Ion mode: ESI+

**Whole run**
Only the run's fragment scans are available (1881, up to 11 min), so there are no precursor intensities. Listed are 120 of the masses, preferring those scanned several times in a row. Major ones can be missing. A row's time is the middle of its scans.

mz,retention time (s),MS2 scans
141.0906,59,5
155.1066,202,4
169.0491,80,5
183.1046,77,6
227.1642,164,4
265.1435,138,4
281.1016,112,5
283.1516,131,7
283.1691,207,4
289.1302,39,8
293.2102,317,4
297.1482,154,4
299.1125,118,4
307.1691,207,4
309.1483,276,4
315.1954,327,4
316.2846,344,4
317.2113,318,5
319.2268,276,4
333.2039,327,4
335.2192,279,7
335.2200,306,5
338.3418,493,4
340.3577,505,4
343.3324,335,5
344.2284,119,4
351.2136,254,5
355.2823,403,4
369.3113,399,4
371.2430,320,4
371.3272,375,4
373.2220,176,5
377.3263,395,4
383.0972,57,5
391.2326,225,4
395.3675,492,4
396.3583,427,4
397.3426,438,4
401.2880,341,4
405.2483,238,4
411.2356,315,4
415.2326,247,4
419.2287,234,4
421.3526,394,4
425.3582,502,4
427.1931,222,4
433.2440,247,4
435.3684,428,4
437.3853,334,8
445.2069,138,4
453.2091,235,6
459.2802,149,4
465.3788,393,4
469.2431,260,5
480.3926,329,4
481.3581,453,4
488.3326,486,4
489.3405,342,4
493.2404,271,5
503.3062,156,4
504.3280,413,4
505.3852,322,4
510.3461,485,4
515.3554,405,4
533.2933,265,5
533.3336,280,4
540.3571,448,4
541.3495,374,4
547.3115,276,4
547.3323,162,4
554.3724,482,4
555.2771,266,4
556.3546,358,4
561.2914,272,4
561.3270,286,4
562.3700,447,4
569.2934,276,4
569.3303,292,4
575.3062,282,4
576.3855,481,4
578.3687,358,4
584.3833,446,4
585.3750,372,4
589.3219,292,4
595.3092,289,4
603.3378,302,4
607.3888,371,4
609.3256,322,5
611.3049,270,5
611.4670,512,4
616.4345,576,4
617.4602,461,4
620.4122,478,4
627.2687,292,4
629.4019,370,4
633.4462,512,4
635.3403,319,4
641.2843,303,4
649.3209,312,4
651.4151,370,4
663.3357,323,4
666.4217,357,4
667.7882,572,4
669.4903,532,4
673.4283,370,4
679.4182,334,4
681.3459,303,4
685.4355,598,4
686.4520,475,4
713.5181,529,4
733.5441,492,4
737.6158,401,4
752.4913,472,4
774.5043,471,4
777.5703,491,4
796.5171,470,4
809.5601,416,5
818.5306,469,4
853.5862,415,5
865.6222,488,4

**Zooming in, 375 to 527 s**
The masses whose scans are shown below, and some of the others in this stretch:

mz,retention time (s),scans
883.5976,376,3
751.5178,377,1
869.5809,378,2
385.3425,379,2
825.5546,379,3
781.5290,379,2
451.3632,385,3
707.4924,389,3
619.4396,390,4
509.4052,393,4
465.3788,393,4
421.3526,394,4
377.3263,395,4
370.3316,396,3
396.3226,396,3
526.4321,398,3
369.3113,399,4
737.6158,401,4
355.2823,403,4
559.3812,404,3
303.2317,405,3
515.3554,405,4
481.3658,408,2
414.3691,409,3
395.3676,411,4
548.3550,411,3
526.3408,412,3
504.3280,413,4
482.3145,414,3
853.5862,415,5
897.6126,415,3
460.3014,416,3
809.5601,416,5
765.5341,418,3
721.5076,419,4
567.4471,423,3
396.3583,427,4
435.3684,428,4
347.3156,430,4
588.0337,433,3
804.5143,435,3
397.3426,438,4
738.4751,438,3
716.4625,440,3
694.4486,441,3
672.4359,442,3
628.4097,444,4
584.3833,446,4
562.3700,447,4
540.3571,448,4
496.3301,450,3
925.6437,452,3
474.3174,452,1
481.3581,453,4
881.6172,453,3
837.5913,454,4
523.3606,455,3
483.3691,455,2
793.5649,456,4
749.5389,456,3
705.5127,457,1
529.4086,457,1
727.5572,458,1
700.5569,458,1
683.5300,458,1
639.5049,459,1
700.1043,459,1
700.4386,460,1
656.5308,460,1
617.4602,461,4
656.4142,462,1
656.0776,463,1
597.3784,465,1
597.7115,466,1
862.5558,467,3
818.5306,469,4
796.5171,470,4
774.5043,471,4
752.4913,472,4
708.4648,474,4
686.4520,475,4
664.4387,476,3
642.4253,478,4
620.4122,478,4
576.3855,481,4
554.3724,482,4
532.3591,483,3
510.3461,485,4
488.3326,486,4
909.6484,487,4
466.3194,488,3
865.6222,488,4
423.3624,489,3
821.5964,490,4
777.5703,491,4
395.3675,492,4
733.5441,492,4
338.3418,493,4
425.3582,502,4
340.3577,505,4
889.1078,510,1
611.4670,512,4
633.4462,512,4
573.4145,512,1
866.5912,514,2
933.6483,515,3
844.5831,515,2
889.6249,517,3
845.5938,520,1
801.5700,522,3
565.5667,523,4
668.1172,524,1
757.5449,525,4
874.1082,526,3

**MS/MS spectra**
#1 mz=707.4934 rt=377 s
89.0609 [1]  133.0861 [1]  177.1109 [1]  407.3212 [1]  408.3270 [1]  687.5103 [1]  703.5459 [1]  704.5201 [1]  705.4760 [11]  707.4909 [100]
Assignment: Tentative composition C46H69NaO2P+. A better scan would help confirm this.

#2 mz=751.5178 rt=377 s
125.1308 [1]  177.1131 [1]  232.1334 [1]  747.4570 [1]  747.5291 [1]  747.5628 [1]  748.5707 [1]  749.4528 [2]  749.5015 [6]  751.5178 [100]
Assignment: Tentative composition C43H77O6P2+. A better scan would help confirm this.

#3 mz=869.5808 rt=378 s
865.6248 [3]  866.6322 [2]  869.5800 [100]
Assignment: Tentative composition C42H86NaO16+. Another ion of the same compound would help confirm this.

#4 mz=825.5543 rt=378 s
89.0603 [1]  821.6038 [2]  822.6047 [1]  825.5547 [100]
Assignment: Tentative composition C40H82NaO15+. Another ion of the same compound would help confirm this.

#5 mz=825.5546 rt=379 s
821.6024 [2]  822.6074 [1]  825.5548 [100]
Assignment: Tentative composition C40H82NaO15+. Another ion of the same compound would help confirm this.

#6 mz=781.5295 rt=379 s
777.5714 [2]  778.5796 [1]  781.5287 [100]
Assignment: Tentative composition C38H78NaO14+. Another ion of the same compound would help confirm this.

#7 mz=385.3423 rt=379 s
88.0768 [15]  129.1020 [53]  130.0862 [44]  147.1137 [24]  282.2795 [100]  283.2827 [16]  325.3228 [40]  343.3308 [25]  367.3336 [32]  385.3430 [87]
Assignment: Tentative formulas, best first: C22H45N2O3+ 0.93. If right, neutral C22H44N2O3, [M+H]+. If C22H45N2O3+: peaks explained: 343.3308 C20H43N2O2+, 282.2795 C18H36NO+, 130.0862 C6H12NO2+, 129.1020 C6H13N2O+. Precursor loses C2H2O to 343.3308.

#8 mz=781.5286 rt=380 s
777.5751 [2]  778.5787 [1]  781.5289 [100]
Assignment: Tentative composition C38H78NaO14+. Another ion of the same compound would help confirm this.

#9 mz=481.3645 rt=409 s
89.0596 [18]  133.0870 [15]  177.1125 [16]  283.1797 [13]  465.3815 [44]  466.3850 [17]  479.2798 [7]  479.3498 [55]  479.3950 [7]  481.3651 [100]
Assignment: Small ions: 89.0596 C4H9O2+. Possible markers: 89.0596 (polyethylene glycol unit).

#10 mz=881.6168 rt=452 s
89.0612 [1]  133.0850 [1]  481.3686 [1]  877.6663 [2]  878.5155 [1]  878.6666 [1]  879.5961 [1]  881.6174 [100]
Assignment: Tentative composition C44H90NaO15+. Another ion of the same compound would help confirm this.

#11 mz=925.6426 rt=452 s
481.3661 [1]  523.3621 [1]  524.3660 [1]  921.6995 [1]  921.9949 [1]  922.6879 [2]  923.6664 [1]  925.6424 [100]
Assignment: Tentative composition C46H94NaO16+. Another ion of the same compound would help confirm this.

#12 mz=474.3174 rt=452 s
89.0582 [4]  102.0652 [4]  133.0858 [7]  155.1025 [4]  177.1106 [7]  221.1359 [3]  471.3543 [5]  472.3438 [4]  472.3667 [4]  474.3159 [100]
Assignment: Small ions: 133.0858 C6H13O3+. Possible markers: 133.0858 (polyethylene glycol unit).

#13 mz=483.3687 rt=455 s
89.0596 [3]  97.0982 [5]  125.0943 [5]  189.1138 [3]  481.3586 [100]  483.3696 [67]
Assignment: Tentative composition C28H51O6+. A better scan would help confirm this. Some main peaks are unassigned, so the spectrum may be mixed.

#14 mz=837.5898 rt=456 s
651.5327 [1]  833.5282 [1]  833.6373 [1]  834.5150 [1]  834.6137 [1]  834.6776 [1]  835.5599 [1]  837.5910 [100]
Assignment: Tentative composition C42H86NaO14+. Another ion of the same compound would help confirm this.

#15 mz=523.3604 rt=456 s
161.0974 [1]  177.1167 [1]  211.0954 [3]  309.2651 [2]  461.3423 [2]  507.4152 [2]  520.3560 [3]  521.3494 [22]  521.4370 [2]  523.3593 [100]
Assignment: Tentative composition C28H52NaO7+. A better scan would help confirm this.

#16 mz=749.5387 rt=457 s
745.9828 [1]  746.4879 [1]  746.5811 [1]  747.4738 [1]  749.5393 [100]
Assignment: Tentative composition C38H78NaO12+. Another ion of the same compound would help confirm this.

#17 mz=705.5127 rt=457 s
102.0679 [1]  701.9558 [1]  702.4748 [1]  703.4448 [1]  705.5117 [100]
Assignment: Tentative composition C36H74NaO11+. Another ion of the same compound would help confirm this.

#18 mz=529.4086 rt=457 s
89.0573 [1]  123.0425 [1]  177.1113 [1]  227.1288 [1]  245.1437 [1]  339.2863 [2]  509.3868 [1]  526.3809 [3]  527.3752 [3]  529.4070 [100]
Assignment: Tentative composition C28H58NaO7+. Another ion of the same compound would help confirm this.

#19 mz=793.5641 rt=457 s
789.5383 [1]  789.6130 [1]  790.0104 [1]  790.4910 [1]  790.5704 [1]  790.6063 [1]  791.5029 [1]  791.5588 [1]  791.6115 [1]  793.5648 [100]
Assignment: Tentative composition C40H82NaO13+. Another ion of the same compound would help confirm this.

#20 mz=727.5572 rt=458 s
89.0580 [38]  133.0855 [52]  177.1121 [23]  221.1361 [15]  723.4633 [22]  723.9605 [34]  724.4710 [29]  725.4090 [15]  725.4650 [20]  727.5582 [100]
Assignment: Tentative composition C38H79O12+.

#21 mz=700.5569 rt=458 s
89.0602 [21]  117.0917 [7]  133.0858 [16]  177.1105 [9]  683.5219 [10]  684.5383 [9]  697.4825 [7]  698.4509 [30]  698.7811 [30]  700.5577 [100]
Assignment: Tentative composition C36H78NO11+. A better scan would help confirm this.

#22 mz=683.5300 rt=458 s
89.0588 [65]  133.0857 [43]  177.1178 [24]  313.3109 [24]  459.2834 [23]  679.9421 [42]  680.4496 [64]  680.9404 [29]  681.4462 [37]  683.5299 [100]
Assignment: C36H75O11+; most likely C36H74O11 as [M+H]+. No structure assigned.

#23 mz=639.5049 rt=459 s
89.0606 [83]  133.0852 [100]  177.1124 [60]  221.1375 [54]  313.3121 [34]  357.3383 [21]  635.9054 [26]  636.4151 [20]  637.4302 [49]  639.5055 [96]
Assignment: Tentative composition C34H71O10+.

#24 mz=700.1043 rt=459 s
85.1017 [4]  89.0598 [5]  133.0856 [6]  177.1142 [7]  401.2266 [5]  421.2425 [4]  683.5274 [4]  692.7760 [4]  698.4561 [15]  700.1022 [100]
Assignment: Small ions: 133.0856 C6H13O3+, 89.0598 C4H9O2+, 85.1017 C6H13+. Possible markers: 133.0856 (polyethylene glycol unit), 89.0598 (polyethylene glycol unit).

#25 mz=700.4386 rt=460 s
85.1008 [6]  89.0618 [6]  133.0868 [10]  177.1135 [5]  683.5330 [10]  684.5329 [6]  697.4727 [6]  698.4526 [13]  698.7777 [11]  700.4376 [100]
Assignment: Small ions: 85.1008 C6H13+.

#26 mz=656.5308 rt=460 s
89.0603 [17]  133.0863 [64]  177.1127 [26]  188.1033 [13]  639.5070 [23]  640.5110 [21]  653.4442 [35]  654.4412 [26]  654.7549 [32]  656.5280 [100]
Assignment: C34H74NO10+; most likely C34H70O10 as [M+NH4]+. No structure assigned.

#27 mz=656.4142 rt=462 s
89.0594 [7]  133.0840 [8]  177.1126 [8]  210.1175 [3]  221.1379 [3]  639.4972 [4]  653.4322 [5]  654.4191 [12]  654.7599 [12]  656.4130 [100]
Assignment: Small ions: 89.0594 C4H9O2+. Possible markers: 89.0594 (polyethylene glycol unit).

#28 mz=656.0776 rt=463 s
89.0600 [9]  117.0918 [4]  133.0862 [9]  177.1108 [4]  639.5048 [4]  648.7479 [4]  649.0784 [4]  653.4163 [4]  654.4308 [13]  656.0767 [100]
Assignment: Small ions: 133.0862 C6H13O3+, 89.0600 C4H9O2+. Possible markers: 133.0862 (polyethylene glycol unit), 89.0600 (polyethylene glycol unit).

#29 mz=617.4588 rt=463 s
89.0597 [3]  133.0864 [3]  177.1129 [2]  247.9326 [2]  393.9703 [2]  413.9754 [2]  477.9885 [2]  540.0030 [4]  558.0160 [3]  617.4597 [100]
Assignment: Ion formula C32H66NaO9+; adduct and structure open. Another ion of the same compound would help confirm this.

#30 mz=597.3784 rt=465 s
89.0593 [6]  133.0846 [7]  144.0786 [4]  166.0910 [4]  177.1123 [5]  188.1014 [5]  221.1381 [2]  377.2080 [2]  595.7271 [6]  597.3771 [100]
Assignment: Small ions: 89.0593 C4H9O2+. Possible markers: 89.0593 (polyethylene glycol unit).

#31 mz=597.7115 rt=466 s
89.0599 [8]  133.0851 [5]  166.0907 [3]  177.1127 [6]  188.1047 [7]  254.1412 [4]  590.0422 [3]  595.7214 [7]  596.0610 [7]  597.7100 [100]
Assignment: Small ions: 89.0599 C4H9O2+. Possible markers: 89.0599 (polyethylene glycol unit).

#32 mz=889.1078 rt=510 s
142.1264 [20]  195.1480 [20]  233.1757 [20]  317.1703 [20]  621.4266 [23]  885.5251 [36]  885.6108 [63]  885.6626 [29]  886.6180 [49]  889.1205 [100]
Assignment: Unassigned.

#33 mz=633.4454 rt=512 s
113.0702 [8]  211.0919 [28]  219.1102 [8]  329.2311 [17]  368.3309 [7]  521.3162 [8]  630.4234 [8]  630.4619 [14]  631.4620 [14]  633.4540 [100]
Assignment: Small ions: 113.0702 C5H9N2O+.

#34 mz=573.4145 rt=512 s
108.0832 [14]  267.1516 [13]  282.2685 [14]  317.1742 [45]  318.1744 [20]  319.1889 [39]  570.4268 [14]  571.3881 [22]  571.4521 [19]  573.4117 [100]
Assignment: Tentative composition C35H57O6+.

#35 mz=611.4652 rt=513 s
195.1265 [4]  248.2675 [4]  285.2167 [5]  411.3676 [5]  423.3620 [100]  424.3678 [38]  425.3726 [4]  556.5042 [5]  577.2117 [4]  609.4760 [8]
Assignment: C39H63O5+; most likely C39H62O5 as [M+H]+. No structure assigned. Class: Prenol lipids.
Peaks: 423.3620: C30H47O+ loss of C9H16O4

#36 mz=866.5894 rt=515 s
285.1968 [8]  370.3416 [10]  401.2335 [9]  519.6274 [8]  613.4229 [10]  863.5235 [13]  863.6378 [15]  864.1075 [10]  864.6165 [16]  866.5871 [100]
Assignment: Tentative composition C48H85NO10P+. A better scan would help confirm this.

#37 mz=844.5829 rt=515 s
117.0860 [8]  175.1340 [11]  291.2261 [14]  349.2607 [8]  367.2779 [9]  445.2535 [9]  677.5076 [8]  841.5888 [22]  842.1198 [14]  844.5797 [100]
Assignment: Tentative composition C47H84NNaO8P+. Another ion of the same compound would help confirm this.

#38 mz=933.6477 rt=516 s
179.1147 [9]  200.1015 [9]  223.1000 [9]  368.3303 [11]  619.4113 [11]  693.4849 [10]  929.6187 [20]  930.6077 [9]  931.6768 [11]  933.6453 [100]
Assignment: Tentative composition C48H94NaO15+. Another ion of the same compound would help confirm this.

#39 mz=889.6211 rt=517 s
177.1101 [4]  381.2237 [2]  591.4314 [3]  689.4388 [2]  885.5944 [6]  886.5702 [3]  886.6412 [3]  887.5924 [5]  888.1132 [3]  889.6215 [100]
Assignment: Tentative composition C46H90NaO14+. A better scan would help confirm this.

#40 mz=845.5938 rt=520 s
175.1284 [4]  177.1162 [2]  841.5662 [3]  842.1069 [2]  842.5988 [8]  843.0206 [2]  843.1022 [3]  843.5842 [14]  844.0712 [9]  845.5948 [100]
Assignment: Tentative composition C44H86NaO13+. A better scan would help confirm this.

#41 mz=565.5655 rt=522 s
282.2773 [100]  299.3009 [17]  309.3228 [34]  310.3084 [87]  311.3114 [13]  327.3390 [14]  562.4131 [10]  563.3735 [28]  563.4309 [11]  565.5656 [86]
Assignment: Tentative composition C36H73N2O2+.

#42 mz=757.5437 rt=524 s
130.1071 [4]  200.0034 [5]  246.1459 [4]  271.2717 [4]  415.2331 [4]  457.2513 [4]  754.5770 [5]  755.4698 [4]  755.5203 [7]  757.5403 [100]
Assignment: Tentative composition C40H78NaO11+. Another ion of the same compound would help confirm this.

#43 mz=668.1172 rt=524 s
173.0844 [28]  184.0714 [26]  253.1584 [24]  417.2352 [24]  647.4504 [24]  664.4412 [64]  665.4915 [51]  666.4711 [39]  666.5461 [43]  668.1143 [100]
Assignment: Unknown.

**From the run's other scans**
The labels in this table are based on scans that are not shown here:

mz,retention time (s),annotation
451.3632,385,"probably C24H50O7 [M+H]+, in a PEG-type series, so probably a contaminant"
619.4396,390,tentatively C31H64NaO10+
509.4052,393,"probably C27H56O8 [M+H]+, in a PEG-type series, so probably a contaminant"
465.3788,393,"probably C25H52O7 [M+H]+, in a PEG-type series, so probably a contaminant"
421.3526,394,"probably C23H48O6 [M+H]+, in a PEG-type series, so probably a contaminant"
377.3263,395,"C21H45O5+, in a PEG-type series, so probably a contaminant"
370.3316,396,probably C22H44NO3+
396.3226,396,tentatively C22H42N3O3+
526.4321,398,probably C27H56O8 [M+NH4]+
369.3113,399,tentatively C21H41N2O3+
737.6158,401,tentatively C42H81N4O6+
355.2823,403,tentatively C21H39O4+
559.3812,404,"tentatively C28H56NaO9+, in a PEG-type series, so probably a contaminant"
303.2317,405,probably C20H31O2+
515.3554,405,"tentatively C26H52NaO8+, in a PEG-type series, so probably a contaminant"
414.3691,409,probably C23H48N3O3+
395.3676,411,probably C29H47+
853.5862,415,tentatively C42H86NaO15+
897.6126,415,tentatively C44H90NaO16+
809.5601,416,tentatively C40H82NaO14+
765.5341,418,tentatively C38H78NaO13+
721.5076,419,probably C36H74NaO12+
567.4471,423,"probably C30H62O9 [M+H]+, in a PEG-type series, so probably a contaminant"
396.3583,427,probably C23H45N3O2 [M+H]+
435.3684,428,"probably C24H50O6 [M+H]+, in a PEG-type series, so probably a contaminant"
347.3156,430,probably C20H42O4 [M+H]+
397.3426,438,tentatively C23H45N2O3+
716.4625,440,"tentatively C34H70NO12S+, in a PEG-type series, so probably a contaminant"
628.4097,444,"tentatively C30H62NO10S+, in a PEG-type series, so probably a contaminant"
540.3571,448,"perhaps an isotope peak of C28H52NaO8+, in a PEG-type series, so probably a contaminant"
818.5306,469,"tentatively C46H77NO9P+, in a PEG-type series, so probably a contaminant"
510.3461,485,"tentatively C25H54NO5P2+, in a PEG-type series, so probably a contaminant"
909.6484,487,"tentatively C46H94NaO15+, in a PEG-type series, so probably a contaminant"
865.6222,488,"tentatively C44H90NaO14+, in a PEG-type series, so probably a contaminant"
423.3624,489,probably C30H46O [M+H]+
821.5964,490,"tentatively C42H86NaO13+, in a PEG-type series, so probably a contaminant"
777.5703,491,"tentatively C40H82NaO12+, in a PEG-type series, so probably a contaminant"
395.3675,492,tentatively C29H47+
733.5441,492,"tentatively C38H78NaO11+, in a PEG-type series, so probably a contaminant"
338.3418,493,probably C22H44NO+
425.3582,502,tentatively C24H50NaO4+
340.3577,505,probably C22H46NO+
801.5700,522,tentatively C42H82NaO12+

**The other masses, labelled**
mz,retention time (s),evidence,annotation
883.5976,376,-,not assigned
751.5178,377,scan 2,tentatively C43H77O6P2+
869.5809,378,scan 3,"tentatively C42H86NaO16+, in a PEG-type series, so probably a contaminant"
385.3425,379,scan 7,not assigned
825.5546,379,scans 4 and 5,"tentatively C40H82NaO15+, in a PEG-type series, so probably a contaminant"
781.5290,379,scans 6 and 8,"tentatively C38H78NaO14+, in a PEG-type series, so probably a contaminant"
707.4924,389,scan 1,tentatively C46H69NaO2P+
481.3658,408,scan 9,not assigned
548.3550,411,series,"likely an ethoxylated polymer, in a series with steps of C2H4O"
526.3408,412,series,"likely an ethoxylated polymer, in a series with steps of C2H4O"
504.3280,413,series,"likely an ethoxylated polymer, in a series with steps of C2H4O"
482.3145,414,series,"likely an ethoxylated polymer, in a series with steps of C2H4O"
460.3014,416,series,"likely an ethoxylated polymer, in a series with steps of C2H4O"
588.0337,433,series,"likely an ethoxylated polymer, in a series with steps of C2H4O"
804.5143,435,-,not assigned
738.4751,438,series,"likely an ethoxylated polymer, in a series with steps of C2H4O"
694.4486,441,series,"likely an ethoxylated polymer, in a series with steps of C2H4O"
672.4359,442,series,"likely an ethoxylated polymer, in a series with steps of C2H4O"
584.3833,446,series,"likely an ethoxylated polymer, in a series with steps of C2H4O"
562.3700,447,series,"likely an ethoxylated polymer, in a series with steps of C2H4O"
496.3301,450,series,"likely an ethoxylated polymer, in a series with steps of C2H4O"
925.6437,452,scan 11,tentatively C46H94NaO16+
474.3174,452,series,"likely an ethoxylated polymer, in a series with steps of C2H4O"
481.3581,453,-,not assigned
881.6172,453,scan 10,tentatively C44H90NaO15+
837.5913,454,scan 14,tentatively C42H86NaO14+
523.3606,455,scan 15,tentatively C28H52NaO7+
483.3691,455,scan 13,tentatively C28H51O6+ (the spectrum may be mixed)
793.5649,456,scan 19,tentatively C40H82NaO13+
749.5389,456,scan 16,tentatively C38H78NaO12+
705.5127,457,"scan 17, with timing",probably [M+Na]+ of the molecule that gives 683.5300 (C36H74O11)
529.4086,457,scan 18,tentatively C28H58NaO7+
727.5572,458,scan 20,tentatively C38H79O12+
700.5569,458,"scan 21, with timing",probably [M+NH4]+ of the molecule that gives 683.5300 (C36H74O11)
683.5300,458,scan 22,probably C36H74O11 [M+H]+
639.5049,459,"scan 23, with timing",probably [M+H]+ of the molecule that gives 656.5308 (C34H70O10)
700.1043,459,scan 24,not assigned
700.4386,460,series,"likely an ethoxylated polymer, in a series with steps of C2H4O"
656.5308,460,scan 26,probably C34H70O10 [M+NH4]+
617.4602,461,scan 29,probably C32H66NaO9+
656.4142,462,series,"likely an ethoxylated polymer, in a series with steps of C2H4O"
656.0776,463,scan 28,not assigned
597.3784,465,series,"likely an ethoxylated polymer, in a series with steps of C2H4O"
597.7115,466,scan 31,not assigned
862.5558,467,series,"likely an ethoxylated polymer, in a series with steps of C2H4O"
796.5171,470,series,"likely an ethoxylated polymer, in a series with steps of C2H4O"
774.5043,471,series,"likely an ethoxylated polymer, in a series with steps of C2H4O"
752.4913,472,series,"likely an ethoxylated polymer, in a series with steps of C2H4O"
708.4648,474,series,"likely an ethoxylated polymer, in a series with steps of C2H4O"
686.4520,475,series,"likely an ethoxylated polymer, in a series with steps of C2H4O"
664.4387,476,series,"likely an ethoxylated polymer, in a series with steps of C2H4O"
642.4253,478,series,"likely an ethoxylated polymer, in a series with steps of C2H4O"
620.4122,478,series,"likely an ethoxylated polymer, in a series with steps of C2H4O"
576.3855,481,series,"likely an ethoxylated polymer, in a series with steps of C2H4O"
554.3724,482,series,"likely an ethoxylated polymer, in a series with steps of C2H4O"
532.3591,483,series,"likely an ethoxylated polymer, in a series with steps of C2H4O"
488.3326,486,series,"likely an ethoxylated polymer, in a series with steps of C2H4O"
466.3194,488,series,"likely an ethoxylated polymer, in a series with steps of C2H4O"
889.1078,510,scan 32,not assigned
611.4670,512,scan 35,probably C39H62O5 [M+H]+
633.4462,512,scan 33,not assigned
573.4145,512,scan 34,tentatively C35H57O6+
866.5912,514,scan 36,tentatively C48H85NO10P+
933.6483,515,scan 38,tentatively C48H94NaO15+
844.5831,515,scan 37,tentatively C47H84NNaO8P+
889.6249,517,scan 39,tentatively C46H90NaO14+
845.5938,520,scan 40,tentatively C44H86NaO13+
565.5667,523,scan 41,tentatively C36H73N2O2+
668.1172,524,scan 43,not assigned
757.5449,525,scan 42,tentatively C40H78NaO11+
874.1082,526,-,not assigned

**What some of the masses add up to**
- At 458 s, 3 masses probably come from one molecule, C36H74O11: 683.5300 [M+H]+, 705.5127 [M+Na]+ and 700.5569 [M+NH4]+.
- At 460 s, 2 masses probably come from one molecule, C34H70O10: 656.5308 [M+NH4]+ and 639.5049 [M+H]+.